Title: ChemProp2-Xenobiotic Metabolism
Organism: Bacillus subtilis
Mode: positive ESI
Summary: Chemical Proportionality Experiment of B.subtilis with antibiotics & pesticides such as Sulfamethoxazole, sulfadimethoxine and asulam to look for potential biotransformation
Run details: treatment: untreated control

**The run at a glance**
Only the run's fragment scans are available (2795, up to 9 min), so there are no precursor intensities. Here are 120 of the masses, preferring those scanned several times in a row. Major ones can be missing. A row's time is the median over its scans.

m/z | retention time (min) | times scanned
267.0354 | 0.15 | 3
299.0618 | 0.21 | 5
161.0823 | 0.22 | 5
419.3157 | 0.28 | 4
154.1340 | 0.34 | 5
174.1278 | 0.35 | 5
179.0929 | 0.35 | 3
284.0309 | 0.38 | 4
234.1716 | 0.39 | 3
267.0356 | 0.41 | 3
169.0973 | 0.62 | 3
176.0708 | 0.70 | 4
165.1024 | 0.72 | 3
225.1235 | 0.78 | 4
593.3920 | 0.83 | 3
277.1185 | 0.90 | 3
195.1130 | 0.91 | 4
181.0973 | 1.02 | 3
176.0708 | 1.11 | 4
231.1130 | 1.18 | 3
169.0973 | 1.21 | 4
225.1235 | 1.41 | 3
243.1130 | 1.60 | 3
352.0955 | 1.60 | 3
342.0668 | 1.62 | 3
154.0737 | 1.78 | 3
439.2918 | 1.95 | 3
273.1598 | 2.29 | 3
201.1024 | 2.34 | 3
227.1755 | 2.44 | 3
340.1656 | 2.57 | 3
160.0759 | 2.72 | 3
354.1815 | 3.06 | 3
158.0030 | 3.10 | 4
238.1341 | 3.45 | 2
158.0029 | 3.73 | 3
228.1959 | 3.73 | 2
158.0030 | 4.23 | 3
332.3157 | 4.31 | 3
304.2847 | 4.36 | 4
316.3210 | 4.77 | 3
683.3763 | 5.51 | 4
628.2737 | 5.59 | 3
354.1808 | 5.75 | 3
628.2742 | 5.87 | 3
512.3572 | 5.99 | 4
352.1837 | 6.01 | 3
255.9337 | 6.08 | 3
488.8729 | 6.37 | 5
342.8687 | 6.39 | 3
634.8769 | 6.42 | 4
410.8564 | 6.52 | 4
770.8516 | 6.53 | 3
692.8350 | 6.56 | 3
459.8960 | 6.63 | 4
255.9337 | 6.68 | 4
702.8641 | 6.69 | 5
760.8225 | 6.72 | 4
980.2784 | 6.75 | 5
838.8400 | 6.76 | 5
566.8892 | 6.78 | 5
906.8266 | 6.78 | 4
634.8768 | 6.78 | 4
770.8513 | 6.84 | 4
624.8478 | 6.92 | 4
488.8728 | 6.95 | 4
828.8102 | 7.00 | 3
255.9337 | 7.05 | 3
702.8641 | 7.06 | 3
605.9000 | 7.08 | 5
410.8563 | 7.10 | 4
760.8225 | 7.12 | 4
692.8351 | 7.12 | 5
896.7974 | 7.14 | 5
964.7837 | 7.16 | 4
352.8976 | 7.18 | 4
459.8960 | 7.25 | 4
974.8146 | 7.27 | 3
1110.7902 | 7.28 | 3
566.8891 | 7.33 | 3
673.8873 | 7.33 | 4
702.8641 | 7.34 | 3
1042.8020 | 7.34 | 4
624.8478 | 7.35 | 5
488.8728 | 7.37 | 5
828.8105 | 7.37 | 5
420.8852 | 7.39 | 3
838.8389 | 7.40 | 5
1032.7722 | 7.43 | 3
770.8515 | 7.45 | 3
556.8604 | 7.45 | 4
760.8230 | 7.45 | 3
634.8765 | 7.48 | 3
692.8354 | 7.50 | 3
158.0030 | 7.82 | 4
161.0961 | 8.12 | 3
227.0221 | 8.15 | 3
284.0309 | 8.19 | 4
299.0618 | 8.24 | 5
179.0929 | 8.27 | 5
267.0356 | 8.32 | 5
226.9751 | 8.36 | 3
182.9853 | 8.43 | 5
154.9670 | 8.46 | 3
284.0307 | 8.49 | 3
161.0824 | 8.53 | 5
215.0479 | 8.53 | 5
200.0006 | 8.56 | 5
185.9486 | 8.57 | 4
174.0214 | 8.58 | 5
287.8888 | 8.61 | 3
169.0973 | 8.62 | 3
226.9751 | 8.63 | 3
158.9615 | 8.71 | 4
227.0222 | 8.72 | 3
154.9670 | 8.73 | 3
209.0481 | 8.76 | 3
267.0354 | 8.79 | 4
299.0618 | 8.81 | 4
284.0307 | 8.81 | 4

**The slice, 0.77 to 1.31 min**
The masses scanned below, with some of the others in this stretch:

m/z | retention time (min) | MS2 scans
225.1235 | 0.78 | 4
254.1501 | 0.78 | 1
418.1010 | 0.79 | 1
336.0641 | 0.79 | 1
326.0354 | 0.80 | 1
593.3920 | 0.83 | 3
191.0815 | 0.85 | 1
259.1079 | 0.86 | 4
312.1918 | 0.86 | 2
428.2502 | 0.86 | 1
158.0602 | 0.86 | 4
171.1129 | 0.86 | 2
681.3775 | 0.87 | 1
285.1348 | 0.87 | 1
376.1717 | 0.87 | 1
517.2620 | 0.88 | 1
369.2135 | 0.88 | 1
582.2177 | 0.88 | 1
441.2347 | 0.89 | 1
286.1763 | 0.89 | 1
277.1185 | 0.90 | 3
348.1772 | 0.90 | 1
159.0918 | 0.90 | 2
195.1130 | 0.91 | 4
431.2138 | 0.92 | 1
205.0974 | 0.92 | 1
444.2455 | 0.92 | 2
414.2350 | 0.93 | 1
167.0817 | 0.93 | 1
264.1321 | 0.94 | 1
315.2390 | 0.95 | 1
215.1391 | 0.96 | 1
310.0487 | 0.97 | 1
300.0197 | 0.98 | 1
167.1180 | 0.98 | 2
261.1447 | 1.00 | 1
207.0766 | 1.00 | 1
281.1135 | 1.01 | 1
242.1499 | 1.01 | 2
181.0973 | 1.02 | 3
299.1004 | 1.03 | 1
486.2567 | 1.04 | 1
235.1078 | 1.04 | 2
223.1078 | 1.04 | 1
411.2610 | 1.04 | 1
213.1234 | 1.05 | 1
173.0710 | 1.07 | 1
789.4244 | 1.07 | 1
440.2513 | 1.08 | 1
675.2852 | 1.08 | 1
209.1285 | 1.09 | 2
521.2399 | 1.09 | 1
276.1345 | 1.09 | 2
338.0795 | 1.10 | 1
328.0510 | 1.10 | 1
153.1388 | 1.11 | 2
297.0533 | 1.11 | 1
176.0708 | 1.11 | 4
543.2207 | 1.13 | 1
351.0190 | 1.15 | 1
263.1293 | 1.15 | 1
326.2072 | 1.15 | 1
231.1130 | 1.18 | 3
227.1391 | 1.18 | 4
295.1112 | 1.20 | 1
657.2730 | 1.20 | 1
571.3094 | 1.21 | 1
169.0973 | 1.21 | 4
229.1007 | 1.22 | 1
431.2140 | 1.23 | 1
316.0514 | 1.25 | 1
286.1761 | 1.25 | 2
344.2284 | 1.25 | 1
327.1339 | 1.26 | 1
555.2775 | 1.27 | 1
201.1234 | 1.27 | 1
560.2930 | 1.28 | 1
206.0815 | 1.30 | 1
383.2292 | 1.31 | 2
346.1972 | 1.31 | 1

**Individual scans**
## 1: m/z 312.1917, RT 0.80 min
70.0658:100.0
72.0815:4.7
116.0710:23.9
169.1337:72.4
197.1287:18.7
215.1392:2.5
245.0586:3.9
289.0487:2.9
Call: Tentatively Pro-Val-Pro, CC(C)C(NC(=O)C1CCCN1)C(=O)N1CCCC1C(=O)O or a related isomer (C15H25N3O4, [M+H]+). Confidence 0.64. Class: Carboxylic acids and derivatives.
Fragment ions:
- 70.0658 C4H8N+
- 72.0815 C4H10N+
- 116.0710 C5H10NO2+
- 169.1337 C9H17N2O+
- 197.1287 C10H17N2O2+

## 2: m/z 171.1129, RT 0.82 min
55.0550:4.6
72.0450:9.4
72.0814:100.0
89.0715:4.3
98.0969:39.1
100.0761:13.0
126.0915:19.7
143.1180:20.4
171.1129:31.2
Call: Ion C8H15N2O2+, likely [M+H]+ of C8H14N2O2; structure open. Confidence 0.90. Class: Carboxylic acids and derivatives.
Chance of each structure for C8H14N2O2 [M+H]+:
- 2-methyl-5-propan-2-yl-2,5-dihydropyrazine-3,6-diol, CC1N=C(O)C(C(C)C)N=C1O, p=0.42
- 3-methyl-6-propylpiperazine-2,5-dione, CCCC1NC(=O)C(C)NC1=O, p=0.07
- 2-(2-hydroxyethyl)-4-propyl-1,4-dihydroimidazol-5-one, CCCC1N=C(CCO)NC1=O, p=0.03
- something else, p=0.48
Fragment ions:
- 55.0550 C4H7+
- 72.0450 C3H6NO+
- 72.0814 C4H10N+
- 89.0715 C3H9N2O+
- 98.0969 C6H12N+
- 100.0761 C5H10NO+
- 126.0915 C7H12NO+
- 143.1180 C7H15N2O+
- 171.1129 precursor

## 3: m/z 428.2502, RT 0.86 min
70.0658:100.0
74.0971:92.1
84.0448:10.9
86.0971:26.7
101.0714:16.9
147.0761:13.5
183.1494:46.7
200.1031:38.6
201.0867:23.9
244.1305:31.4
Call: Tentatively CCC(C)C(NC(=O)C1CCCN1)C(=O)NC(CCC(N)=O)C(=O)NC(C)C(=O)O or a related isomer (C19H33N5O6, [M+H]+). Confidence 0.52. Class: Polypeptides.
Chance of each structure for C19H33N5O6 [M+H]+:
- CCC(C)C(NC(=O)C1CCCN1)C(=O)NC(CCC(N)=O)C(=O)NC(C)C(=O)O, p=0.23
- CC(C)CC(NC(=O)C1CCCN1)C(=O)NC(CCC(N)=O)C(=O)NC(C)C(=O)O, p=0.13
- something else, p=0.64
Fragment ions:
- 70.0658 C4H8N+
- 74.0971 C4H12N+
- 84.0448 C4H6NO+
- 86.0971 C5H12N+
- 101.0714 C4H9N2O+
- 147.0761 C5H11N2O3+
- 183.1494 C10H19N2O+
- 200.1031 C8H14N3O3+
- 201.0867 C8H13N2O4+
- 244.1305 C10H18N3O4+

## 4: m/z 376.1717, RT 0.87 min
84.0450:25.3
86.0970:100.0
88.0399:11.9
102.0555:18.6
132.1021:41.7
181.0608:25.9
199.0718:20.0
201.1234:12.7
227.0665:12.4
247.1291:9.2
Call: Tentatively Glu-Asp-Ile, CCC(C)C(NC(=O)C(CC(=O)O)NC(=O)C(N)CCC(=O)O)C(=O)O or a related isomer (C15H25N3O8, [M+H]+). Confidence 0.52. Class: Polypeptides.
Chance of each structure for C15H25N3O8 [M+H]+:
- Glu-Asp-Ile, CCC(C)C(NC(=O)C(CC(=O)O)NC(=O)C(N)CCC(=O)O)C(=O)O, p=0.28
- Glu-Asp-Leu, CC(C)CC(NC(=O)C(CC(=O)O)NC(=O)C(N)CCC(=O)O)C(=O)O, p=0.05
- something else, p=0.67
Fragment ions:
- 84.0450 C4H6NO+
- 86.0970 C5H12N+
- 88.0399 C3H6NO2+
- 102.0555 C4H8NO2+
- 132.1021 C6H14NO2+
- 181.0608 C8H9N2O3+
- 199.0718 C8H11N2O4+
- 201.1234 C9H17N2O3+
- 227.0665 C9H11N2O5+
- 247.1291 C10H19N2O5+

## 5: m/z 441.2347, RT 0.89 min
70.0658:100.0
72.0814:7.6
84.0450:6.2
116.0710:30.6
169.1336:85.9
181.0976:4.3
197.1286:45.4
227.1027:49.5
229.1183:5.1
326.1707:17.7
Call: Ion C20H33N4O7+, likely [M+H]+ of C20H32N4O7; structure open. Confidence 0.99. Class: Polypeptides.
Chance of each structure for C20H32N4O7 [M+H]+:
- CC(C)C(NC(=O)C1CCCN1)C(=O)NC(CCC(=O)O)C(=O)N1CCCC1C(=O)O (in silico), p=0.22
- something else, p=0.78
Fragment ions:
- 70.0658 C4H8N+
- 72.0814 C4H10N+
- 84.0450 C4H6NO+
- 116.0710 C5H10NO2+
- 169.1336 C9H17N2O+
- 181.0976 C9H13N2O2+
- 197.1286 C10H17N2O2+
- 227.1027 C10H15N2O4+
- 229.1183 C10H17N2O4+
- 326.1707 C15H24N3O5+

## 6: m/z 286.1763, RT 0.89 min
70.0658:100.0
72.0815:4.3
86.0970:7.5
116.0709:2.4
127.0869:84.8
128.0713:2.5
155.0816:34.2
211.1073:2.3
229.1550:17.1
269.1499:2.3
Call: Ion C13H24N3O4+, likely [M+H]+ of C13H23N3O4; structure open. Confidence 0.99.
Chance of each structure for C13H23N3O4 [M+H]+:
- Gly-Pro-Ile, CCC(C)C(NC(=O)C1CCCN1C(=O)CN)C(=O)O, p=0.16
- Gly-Pro-Leu, CC(C)CC(NC(=O)C1CCCN1C(=O)CN)C(=O)O, p=0.10
- something else, p=0.74
Fragment ions:
- 70.0658 C4H8N+
- 72.0815 C4H10N+
- 86.0970 C5H12N+
- 127.0869 C6H11N2O+
- 155.0816 C7H11N2O2+
- 229.1550 C11H21N2O3+

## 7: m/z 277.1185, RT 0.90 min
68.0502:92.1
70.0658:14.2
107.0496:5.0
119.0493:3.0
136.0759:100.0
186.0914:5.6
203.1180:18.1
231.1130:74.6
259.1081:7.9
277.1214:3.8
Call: Ion C14H17N2O4+, likely [M+H]+ of C14H16N2O4; structure open. Confidence 0.97. Class: Carboxylic acids and derivatives.
Fragment ions:
- 68.0502 C4H6N+
- 70.0658 C4H8N+
- 107.0496 C7H7O+
- 136.0759 C8H10NO+
- 186.0914 C12H12NO+
- 203.1180 C12H15N2O+
- 231.1130 C13H15N2O2+
- 259.1081 C14H15N2O3+
- 277.1214 precursor

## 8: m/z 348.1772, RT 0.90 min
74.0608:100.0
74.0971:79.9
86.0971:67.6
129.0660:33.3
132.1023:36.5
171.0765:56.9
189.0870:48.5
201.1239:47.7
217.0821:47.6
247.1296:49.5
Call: Tentatively Thr-Asp-Ile, CCC(C)C(NC(=O)C(CC(=O)O)NC(=O)C(N)C(C)O)C(=O)O or a related isomer (C14H25N3O7, [M+H]+). Confidence 0.52. Class: Polypeptides.
Chance of each structure for C14H25N3O7 [M+H]+:
- Thr-Asp-Ile, CCC(C)C(NC(=O)C(CC(=O)O)NC(=O)C(N)C(C)O)C(=O)O, p=0.29
- Thr-Asp-Leu, CC(C)CC(NC(=O)C(CC(=O)O)NC(=O)C(N)C(C)O)C(=O)O, p=0.10
- something else, p=0.61
Fragment ions:
- 74.0608 C3H8NO+
- 74.0971 C4H12N+
- 86.0971 C5H12N+
- 129.0660 C5H9N2O2+
- 132.1023 C6H14NO2+
- 171.0765 C7H11N2O3+
- 189.0870 C7H13N2O4+
- 201.1239 C9H17N2O3+
- 217.0821 C8H13N2O5+
- 247.1296 C10H19N2O5+

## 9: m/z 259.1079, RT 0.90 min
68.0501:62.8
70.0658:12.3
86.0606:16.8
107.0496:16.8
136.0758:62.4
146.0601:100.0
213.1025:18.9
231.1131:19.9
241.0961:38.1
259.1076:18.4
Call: The ion is C14H15N2O3+. Confidence 0.99. Class: Carboxylic acids and derivatives.
Fragment ions:
- 68.0501 C4H6N+
- 70.0658 C4H8N+
- 86.0606 C4H8NO+
- 107.0496 C7H7O+
- 136.0758 C8H10NO+
- 146.0601 C9H8NO+
- 213.1025 C13H13N2O+
- 231.1131 C13H15N2O2+
- 259.1076 precursor

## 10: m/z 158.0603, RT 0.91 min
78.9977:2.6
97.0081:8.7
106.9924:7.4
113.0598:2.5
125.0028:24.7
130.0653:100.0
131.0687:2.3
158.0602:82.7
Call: The ion is C10H8NO+. Confidence 0.99. Class: Indoles and derivatives.
Fragment ions:
- 130.0653 C9H8N+
- 158.0602 precursor

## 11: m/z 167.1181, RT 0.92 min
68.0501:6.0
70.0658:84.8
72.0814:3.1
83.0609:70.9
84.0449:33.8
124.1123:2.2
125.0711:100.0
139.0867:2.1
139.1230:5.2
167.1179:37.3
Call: The ion is C9H15N2O+. Confidence 1.00.
Fragment ions:
- 68.0501 C4H6N+
- 70.0658 C4H8N+
- 83.0609 C4H7N2+
- 84.0449 C4H6NO+
- 125.0711 C6H9N2O+
- 139.1230 C8H15N2+
- 167.1179 precursor

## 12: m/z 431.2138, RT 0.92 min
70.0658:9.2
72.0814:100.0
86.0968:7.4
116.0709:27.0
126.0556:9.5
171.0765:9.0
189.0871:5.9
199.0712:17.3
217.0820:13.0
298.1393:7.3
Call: Ion C18H31N4O8+, likely [M+H]+ of C18H30N4O8; structure open. Confidence 0.95.
Fragment ions:
- 70.0658 C4H8N+
- 72.0814 C4H10N+
- 86.0968 C5H12N+
- 116.0709 C5H10NO2+
- 126.0556 C6H8NO2+
- 171.0765 C7H11N2O3+
- 189.0871 C7H13N2O4+
- 199.0712 C8H11N2O4+
- 217.0820 C8H13N2O5+

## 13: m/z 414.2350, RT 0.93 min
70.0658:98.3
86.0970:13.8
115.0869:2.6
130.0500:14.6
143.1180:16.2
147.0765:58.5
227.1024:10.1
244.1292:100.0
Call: Ion C18H32N5O6+, likely [M+H]+ of C18H31N5O6; structure open. Confidence 1.00. Class: Polypeptides.
Chance of each structure for C18H31N5O6 [M+H]+:
- CC(C)CC(NC(=O)CN)C(=O)N1CCCC1C(=O)NC(CCC(N)=O)C(=O)O (in silico), p=0.06
- CCC(C)C(NC(=O)CN)C(=O)N1CCCC1C(=O)NC(CCC(N)=O)C(=O)O (in silico), p=0.05
- something else, p=0.89
Fragment ions:
- 70.0658 C4H8N+
- 86.0970 C5H12N+
- 130.0500 C5H8NO3+
- 143.1180 C7H15N2O+
- 147.0765 C5H11N2O3+
- 227.1024 C10H15N2O4+
- 244.1292 C10H18N3O4+

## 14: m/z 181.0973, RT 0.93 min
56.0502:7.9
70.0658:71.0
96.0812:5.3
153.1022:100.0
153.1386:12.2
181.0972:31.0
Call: The ion is C9H13N2O2+. Confidence 1.00. Class: Carboxylic acids and derivatives. May be an in-source fragment.
Fragment ions:
- 56.0502 C3H6N+
- 70.0658 C4H8N+
- 96.0812 C6H10N+
- 153.1022 C8H13N2O+
- 181.0972 precursor

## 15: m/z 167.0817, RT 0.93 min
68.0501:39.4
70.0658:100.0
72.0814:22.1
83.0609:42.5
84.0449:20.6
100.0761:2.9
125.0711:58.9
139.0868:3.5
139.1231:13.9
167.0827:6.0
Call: The ion is C8H11N2O2+. Confidence 0.99.
Fragment ions:
- 68.0501 C4H6N+
- 70.0658 C4H8N+
- 83.0609 C4H7N2+
- 84.0449 C4H6NO+
- 125.0711 C6H9N2O+
- 167.0827 precursor

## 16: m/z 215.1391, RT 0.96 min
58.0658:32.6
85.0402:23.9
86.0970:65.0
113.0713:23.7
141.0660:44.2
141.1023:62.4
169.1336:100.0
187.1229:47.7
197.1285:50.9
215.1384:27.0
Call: Ion C10H19N2O3+, likely [M+H]+ of C10H18N2O3; structure open. Confidence 0.98.
Chance of each structure for C10H18N2O3 [M+H]+:
- CC(C)CC1NC(=O)C(C(C)O)NC1=O, p=0.20
- 3-butan-2-yl-6-(1-hydroxyethyl)piperazine-2,5-dione, CCC(C)C1NC(=O)C(C(C)O)NC1=O (in silico), p=0.08
- something else, p=0.72
Fragment ions:
- 58.0658 C3H8N+
- 85.0402 C3H5N2O+
- 86.0970 C5H12N+
- 113.0713 C5H9N2O+
- 141.0660 C6H9N2O2+
- 141.1023 C7H13N2O+
- 169.1336 C9H17N2O+
- 197.1285 C10H17N2O2+
- 215.1384 precursor

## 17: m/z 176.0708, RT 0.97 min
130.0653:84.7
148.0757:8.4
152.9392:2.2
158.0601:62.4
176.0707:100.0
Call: Ion C10H10NO2+, likely [M+H]+ of C10H9NO2; structure open. Confidence 0.95.
Fragment ions:
- 130.0653 C9H8N+
- 148.0757 C9H10NO+
- 158.0601 C10H8NO+
- 176.0707 precursor

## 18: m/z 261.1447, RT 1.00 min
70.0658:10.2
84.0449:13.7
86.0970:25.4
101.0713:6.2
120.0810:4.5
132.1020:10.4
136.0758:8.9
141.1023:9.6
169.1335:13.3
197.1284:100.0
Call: Ion C11H21N2O5+, likely [M+H]+ of C11H20N2O5; structure open. Confidence 0.99. Class: Carboxylic acids and derivatives.
Chance of each structure for C11H20N2O5 [M+H]+:
- CCC(C)C(NC(=O)C(N)C(C)C(=O)O)C(=O)O (in silico), p=0.08
- gamma-Glu-Ile, CCC(C)C(NC(=O)CCC(N)C(=O)O)C(=O)O, p=0.05
- gamma-Glutamylleucine, CC(C)CC(NC(=O)CCC(N)C(=O)O)C(=O)O, p=0.05
- Glu-Leu, CC(C)CC(NC(=O)C(N)CCC(=O)O)C(=O)O, p=0.04
- glutamylisoleucine, CCC(C)C(NC(=O)C(N)CCC(=O)O)C(=O)O, p=0.04
- something else, p=0.74
Fragment ions:
- 70.0658 C4H8N+
- 84.0449 C4H6NO+
- 86.0970 C5H12N+
- 101.0713 C4H9N2O+
- 120.0810 C8H10N+
- 132.1020 C6H14NO2+
- 136.0758 C8H10NO+
- 141.1023 C7H13N2O+
- 169.1335 C9H17N2O+
- 197.1284 C10H17N2O2+

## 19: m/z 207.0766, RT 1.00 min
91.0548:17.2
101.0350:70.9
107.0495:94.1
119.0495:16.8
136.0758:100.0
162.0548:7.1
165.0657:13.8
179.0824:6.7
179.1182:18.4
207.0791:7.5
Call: The ion is C10H11N2O3+. Confidence 1.00.
Fragment ions:
- 91.0548 C7H7+
- 101.0350 C3H5N2O2+
- 107.0495 C7H7O+
- 119.0495 C8H7O+
- 136.0758 C8H10NO+
- 162.0548 C9H8NO2+
- 165.0657 C8H9N2O2+
- 179.0824 C9H11N2O2+
- 207.0791 precursor

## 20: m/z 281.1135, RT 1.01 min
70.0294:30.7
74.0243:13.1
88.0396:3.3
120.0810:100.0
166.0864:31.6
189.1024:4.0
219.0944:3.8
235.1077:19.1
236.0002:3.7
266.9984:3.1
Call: [M+H]+ of C13H16N2O5; best candidate, uncertain: beta-aspartyl-phenylalanine, NC(CC(=O)NC(Cc1ccccc1)C(=O)O)C(=O)O. Confidence 0.61.
Chance of each structure for C13H16N2O5 [M+H]+:
- beta-aspartyl-phenylalanine, NC(CC(=O)NC(Cc1ccccc1)C(=O)O)C(=O)O, p=0.61
- Asp-Phe, NC(CC(=O)O)C(=O)NC(Cc1ccccc1)C(=O)O, p=0.05
- something else, p=0.34
Fragment ions:
- 70.0294 C3H4NO+
- 74.0243 C2H4NO2+
- 120.0810 C8H10N+
- 166.0864 C9H12NO2+
- 189.1024 C11H13N2O+
- 235.1077 C12H15N2O3+

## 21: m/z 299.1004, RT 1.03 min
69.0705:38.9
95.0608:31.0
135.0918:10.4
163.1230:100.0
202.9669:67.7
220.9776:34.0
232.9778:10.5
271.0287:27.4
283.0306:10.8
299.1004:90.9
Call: Appears at about the same time as scan 18, and together they fit one molecule, C11H20N2O5, as [M+H]+ there and [M+K]+ here. From this scan alone: Ion C14H16N2NaO4+, likely [M+Na]+ of C14H16N2O4; structure open. Confidence 0.92. Class: Carboxylic acids and derivatives. Another ion of the same compound would help confirm this.
Fragment ions:
- 69.0705 C5H9+
- 95.0608 C5H7N2+
- 135.0918 C8H11N2+
- 163.1230 C10H15N2+
- 299.1004 precursor

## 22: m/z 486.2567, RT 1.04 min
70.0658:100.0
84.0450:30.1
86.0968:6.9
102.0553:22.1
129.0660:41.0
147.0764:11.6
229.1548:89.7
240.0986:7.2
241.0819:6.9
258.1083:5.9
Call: The ion is C21H36N5O8+. Confidence 1.00.
Fragment ions:
- 70.0658 C4H8N+
- 84.0450 C4H6NO+
- 86.0968 C5H12N+
- 102.0553 C4H8NO2+
- 129.0660 C5H9N2O2+
- 147.0764 C5H11N2O3+
- 229.1548 C11H21N2O3+
- 240.0986 C10H14N3O4+
- 241.0819 C10H13N2O5+
- 258.1083 C10H16N3O5+

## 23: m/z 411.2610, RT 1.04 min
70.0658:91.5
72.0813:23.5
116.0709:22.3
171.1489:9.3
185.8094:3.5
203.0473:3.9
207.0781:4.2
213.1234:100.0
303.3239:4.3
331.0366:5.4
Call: Likely CC(C)C(N)C(=O)NC(C(=O)N1CCCC1C(=O)N1CCCC1C(=O)O)C(C)C or a close isomer (C20H34N4O5, [M+H]+). Confidence 0.74. Class: Polypeptides.
Fragment ions:
- 70.0658 C4H8N+
- 72.0813 C4H10N+
- 116.0709 C5H10NO2+
- 171.1489 C9H19N2O+
- 213.1234 C10H17N2O3+

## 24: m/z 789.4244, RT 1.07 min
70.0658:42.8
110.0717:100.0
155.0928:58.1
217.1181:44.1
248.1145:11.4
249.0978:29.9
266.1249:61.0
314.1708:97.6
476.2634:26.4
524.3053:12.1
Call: Best ion formula, uncertain: C36H57N10O10+. Confidence 0.68.
Chance of each structure for C36H56N10O10 [M+H]+:
- CC(C)CC(NC(=O)C1CCCN1C(=O)C(CCC(N)=O)NC(=O)C(N)Cc1cnc[nH]1)C(=O)N1CCCC1C(=O)N1CCCC1C(=O)NC(C(=O)O)C(C)O (in silico), p=0.08
- CCC(C)C(NC(=O)C1CCCN1C(=O)C(CCC(N)=O)NC(=O)C(N)Cc1cnc[nH]1)C(=O)N1CCCC1C(=O)N1CCCC1C(=O)NC(C(=O)O)C(C)O (in silico), p=0.03
- something else, p=0.89
Fragment ions:
- 70.0658 C4H8N+
- 110.0717 C5H8N3+
- 155.0928 C6H11N4O+
- 217.1181 C9H17N2O4+
- 248.1145 C11H14N5O2+
- 314.1708 C14H24N3O5+
- 476.2634 C22H34N7O5+
- 524.3053 C20H42N7O9+

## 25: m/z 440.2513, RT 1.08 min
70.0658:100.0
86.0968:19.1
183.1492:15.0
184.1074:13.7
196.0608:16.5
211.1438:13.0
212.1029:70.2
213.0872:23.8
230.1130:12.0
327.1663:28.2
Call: Ion C20H34N5O6+, likely [M+H]+ of C20H33N5O6; structure open. Confidence 0.99.
Chance of each structure for C20H33N5O6 [M+H]+:
- CCC(C)C(N)C(=O)N1CCCC1C(=O)NC(CC(N)=O)C(=O)N1CCCC1C(=O)O (in silico), p=0.13
- something else, p=0.87
Fragment ions:
- 70.0658 C4H8N+
- 86.0968 C5H12N+
- 183.1492 C10H19N2O+
- 196.0608 C9H10NO4+
- 211.1438 C11H19N2O2+
- 212.1029 C9H14N3O3+
- 213.0872 C9H13N2O4+
- 230.1130 C9H16N3O4+
- 327.1663 C14H23N4O5+

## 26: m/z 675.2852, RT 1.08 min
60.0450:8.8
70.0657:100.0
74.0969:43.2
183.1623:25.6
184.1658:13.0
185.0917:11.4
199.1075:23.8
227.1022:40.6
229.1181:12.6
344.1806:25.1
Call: Small ions: 74.0969 C4H12N+. No formula scored well. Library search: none.

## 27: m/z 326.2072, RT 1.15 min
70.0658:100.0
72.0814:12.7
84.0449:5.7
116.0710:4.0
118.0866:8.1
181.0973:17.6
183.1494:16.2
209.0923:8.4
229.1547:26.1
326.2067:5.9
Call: Ion C16H28N3O4+, likely [M+H]+ of C16H27N3O4; structure open. Confidence 0.96.
Chance of each structure for C16H27N3O4 [M+H]+:
- Pro-Ile-Pro, CCC(C)C(NC(=O)C1CCCN1)C(=O)N1CCCC1C(=O)O, p=0.10
- Ile-Pro-Pro, CCC(C)C(N)C(=O)N1CCCC1C(=O)N1CCCC1C(=O)O, p=0.08
- Pro-Leu-Pro, CC(C)CC(NC(=O)C1CCCN1)C(=O)N1CCCC1C(=O)O, p=0.07
- something else, p=0.75
Fragment ions:
- 70.0658 C4H8N+
- 72.0814 C4H10N+
- 84.0449 C4H6NO+
- 118.0866 C5H12NO2+
- 181.0973 C9H13N2O2+
- 183.1494 C10H19N2O+
- 209.0923 C10H13N2O3+
- 229.1547 C11H21N2O3+
- 326.2067 precursor

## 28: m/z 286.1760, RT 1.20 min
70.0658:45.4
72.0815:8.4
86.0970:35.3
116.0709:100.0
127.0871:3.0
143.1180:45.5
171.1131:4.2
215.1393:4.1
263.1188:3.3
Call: Tentatively Ala-Val-Pro, CC(N)C(=O)NC(C(=O)N1CCCC1C(=O)O)C(C)C or a related isomer (C13H23N3O4, [M+H]+). Confidence 0.51. Class: Carboxylic acids and derivatives.
Fragment ions:
- 70.0658 C4H8N+
- 72.0815 C4H10N+
- 86.0970 C5H12N+
- 116.0709 C5H10NO2+
- 143.1180 C7H15N2O+
- 171.1131 C8H15N2O2+
- 215.1393 C10H19N2O3+

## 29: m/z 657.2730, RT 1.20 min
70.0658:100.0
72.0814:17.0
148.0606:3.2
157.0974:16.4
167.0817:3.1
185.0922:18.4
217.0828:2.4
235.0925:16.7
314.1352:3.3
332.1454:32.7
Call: Best ion formula, uncertain: C27H41N6O13+. Confidence 0.52.
Fragment ions:
- 70.0658 C4H8N+
- 72.0814 C4H10N+
- 157.0974 C7H13N2O2+
- 185.0922 C8H13N2O3+
- 235.0925 C8H15N2O6+
- 332.1454 C13H22N3O7+

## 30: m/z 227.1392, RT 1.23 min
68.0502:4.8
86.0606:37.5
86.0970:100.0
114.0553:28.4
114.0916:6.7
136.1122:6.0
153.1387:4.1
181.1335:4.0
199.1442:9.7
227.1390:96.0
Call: Level 2: cyclo(L-Leu-L-4-Hyp) | C11H18N2O3 | [M+H]+ | CC(C)CC1NC(=O)C2CC(O)CN2C1=O A positional isomer or stereoisomer could give the same spectrum. (Organic acids and derivatives > Carboxylic acids and derivatives).
Fragment ions:
- 68.0502 C4H6N+
- 86.0606 C4H8NO+
- 86.0970 C5H12N+
- 114.0553 C5H8NO2+
- 114.0916 C6H12NO+
- 136.1122 C9H14N+
- 153.1387 C9H17N2+
- 181.1335 C10H17N2O+
- 199.1442 C10H19N2O2+
- 227.1390 precursor

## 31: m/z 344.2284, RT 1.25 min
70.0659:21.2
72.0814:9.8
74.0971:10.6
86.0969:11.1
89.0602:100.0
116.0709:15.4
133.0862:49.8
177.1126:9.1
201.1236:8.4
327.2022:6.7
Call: The ion is C14H34NO8+. Confidence 1.00. Class: Organooxygen compounds.
Fragment ions:
- 89.0602 C4H9O2+
- 133.0862 C6H13O3+
- 177.1126 C8H17O4+
- 327.2022 C14H31O8+

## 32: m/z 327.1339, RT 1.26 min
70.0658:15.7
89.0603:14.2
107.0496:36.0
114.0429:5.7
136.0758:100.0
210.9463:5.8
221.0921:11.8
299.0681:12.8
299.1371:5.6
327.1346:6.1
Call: Ion C18H19N2O4+, likely [M+H]+ of C18H18N2O4; structure open. Confidence 0.97. Class: Carboxylic acids and derivatives.
Chance of each structure for C18H18N2O4 [M+H]+:
- O=C1NC(Cc2ccc(O)cc2)C(=O)NC1Cc1ccc(O)cc1, p=0.46
- something else, p=0.54
Fragment ions:
- 70.0658 C4H8N+
- 107.0496 C7H7O+
- 136.0758 C8H10NO+
- 221.0921 C11H13N2O3+
- 327.1346 precursor

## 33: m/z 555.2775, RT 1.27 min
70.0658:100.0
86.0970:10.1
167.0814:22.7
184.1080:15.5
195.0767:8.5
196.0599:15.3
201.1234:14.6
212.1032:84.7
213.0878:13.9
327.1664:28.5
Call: Ion C24H39N6O9+, likely [M+H]+ of C24H38N6O9; structure open. Confidence 0.99. Class: Polypeptides.
Chance of each structure for C24H38N6O9 [M+H]+:
- CCC(C)C(NC(=O)C(N)CC(=O)O)C(=O)N1CCCC1C(=O)NC(CC(N)=O)C(=O)N1CCCC1C(=O)O (in silico), p=0.19
- something else, p=0.81
Fragment ions:
- 70.0658 C4H8N+
- 86.0970 C5H12N+
- 167.0814 C8H11N2O2+
- 184.1080 C8H14N3O2+
- 195.0767 C9H11N2O3+
- 196.0599 C9H10NO4+
- 201.1234 C9H17N2O3+
- 212.1032 C9H14N3O3+

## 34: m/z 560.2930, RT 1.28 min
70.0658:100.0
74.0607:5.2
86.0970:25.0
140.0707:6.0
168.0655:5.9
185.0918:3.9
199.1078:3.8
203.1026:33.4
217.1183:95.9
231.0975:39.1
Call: Ion C24H42N5O10+, likely [M+H]+ of C24H41N5O10; structure open. Confidence 1.00. Class: Polypeptides.
Chance of each structure for C24H41N5O10 [M+H]+:
- CCC(C)C(NC(=O)C(CCC(=O)O)NC(=O)C(N)C(C)O)C(=O)N1CCCC1C(=O)NC(C(=O)O)C(C)O (in silico), p=0.20
- something else, p=0.80
Fragment ions:
- 70.0658 C4H8N+
- 74.0607 C3H8NO+
- 86.0970 C5H12N+
- 140.0707 C7H10NO2+
- 168.0655 C8H10NO3+
- 203.1026 C8H15N2O4+
- 217.1183 C9H17N2O4+
- 231.0975 C9H15N2O5+

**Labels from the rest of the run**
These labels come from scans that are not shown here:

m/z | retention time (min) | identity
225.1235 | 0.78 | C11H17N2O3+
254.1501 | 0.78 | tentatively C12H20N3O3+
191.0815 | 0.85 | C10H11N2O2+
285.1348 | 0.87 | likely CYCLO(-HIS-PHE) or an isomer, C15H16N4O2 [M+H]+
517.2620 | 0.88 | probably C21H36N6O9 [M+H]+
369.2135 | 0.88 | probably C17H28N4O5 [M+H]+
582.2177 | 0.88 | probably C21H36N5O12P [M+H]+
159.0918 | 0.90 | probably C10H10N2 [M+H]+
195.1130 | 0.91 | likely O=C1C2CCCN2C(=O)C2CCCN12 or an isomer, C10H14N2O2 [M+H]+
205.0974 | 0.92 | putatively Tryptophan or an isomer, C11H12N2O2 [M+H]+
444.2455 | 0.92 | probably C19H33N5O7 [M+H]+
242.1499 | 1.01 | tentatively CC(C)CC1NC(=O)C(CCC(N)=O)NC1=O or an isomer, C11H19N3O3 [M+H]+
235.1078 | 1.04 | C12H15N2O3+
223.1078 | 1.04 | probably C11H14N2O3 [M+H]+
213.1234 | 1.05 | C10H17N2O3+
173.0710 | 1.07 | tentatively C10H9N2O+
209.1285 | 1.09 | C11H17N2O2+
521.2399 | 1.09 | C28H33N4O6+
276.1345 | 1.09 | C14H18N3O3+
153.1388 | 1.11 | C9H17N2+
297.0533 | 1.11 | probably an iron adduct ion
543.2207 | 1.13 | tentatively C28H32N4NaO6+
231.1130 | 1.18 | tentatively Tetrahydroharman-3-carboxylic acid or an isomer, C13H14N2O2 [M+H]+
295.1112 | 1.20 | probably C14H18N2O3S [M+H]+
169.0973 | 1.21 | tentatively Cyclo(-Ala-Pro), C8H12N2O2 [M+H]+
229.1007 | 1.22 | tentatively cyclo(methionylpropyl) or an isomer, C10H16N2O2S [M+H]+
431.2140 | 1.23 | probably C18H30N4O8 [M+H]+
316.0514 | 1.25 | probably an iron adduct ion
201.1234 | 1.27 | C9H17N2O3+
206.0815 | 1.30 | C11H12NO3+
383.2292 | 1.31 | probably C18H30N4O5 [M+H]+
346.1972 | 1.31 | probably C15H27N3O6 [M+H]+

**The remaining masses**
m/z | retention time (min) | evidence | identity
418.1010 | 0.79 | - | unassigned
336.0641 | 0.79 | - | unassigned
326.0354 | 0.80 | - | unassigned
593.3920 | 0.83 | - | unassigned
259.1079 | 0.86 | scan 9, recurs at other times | C14H15N2O3+ (perhaps background, or a peak's tail)
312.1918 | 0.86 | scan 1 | tentatively Pro-Val-Pro or an isomer, C15H25N3O4 [M+H]+
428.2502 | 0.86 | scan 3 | tentatively CCC(C)C(NC(=O)C1CCCN1)C(=O)NC(CCC(N)=O)C(=O)NC(C)C(=O)O or an isomer, C19H33N5O6 [M+H]+
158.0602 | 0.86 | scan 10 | C10H8NO+
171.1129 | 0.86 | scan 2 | probably C8H14N2O2 [M+H]+
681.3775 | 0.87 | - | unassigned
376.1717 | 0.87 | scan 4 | tentatively Glu-Asp-Ile or an isomer, C15H25N3O8 [M+H]+
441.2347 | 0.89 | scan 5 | probably C20H32N4O7 [M+H]+
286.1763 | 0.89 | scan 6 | probably C13H23N3O4 [M+H]+
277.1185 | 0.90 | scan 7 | probably C14H16N2O4 [M+H]+
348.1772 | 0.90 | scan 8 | tentatively Thr-Asp-Ile or an isomer, C14H25N3O7 [M+H]+
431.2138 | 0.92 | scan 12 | probably C18H30N4O8 [M+H]+
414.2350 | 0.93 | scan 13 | probably C18H31N5O6 [M+H]+
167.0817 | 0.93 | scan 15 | C8H11N2O2+
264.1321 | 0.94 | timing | probably [M+Na]+ of the molecule that gives 242.1499 (tentatively CC(C)CC1NC(=O)C(CCC(N)=O)NC1=O or an isomer)
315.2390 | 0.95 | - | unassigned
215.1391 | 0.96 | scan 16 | probably C10H18N2O3 [M+H]+
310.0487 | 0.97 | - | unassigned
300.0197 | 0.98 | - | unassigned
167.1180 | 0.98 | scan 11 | C9H15N2O+
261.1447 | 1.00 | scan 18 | probably C11H20N2O5 [M+H]+
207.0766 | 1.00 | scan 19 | C10H11N2O3+
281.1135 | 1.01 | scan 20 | tentatively beta-aspartyl-phenylalanine, C13H16N2O5 [M+H]+
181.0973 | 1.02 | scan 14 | C9H13N2O2+
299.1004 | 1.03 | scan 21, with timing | probably C14H16N2O4 [M+Na]+, though it may just be [M+K]+ of the molecule that gives 261.1447 (C11H20N2O5)
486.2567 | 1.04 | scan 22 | C21H36N5O8+
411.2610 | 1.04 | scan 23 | likely CC(C)C(N)C(=O)NC(C(=O)N1CCCC1C(=O)N1CCCC1C(=O)O)C(C)C or an isomer, C20H34N4O5 [M+H]+
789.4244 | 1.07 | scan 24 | tentatively C36H57N10O10+
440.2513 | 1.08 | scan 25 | probably C20H33N5O6 [M+H]+
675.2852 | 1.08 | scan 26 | unassigned
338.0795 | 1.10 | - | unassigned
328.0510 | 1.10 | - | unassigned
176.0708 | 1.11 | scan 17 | probably C10H9NO2 [M+H]+
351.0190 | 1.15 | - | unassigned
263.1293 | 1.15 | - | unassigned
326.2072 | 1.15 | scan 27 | probably C16H27N3O4 [M+H]+
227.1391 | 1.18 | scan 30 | putatively cyclo(L-Leu-L-4-Hyp) or an isomer, C11H18N2O3 [M+H]+
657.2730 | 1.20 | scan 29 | tentatively C27H41N6O13+
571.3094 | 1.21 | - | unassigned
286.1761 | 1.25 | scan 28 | tentatively Ala-Val-Pro or an isomer, C13H23N3O4 [M+H]+
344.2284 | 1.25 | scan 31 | C14H34NO8+
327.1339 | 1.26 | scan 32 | probably C18H18N2O4 [M+H]+
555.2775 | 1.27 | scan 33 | probably C24H38N6O9 [M+H]+
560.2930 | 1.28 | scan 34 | probably C24H41N5O10 [M+H]+

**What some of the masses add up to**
- At 1.01 min, 2 masses probably come from one molecule, tentatively CC(C)CC1NC(=O)C(CCC(N)=O)NC1=O or an isomer (C11H19N3O3): 242.1499 [M+H]+ and 264.1321 [M+Na]+.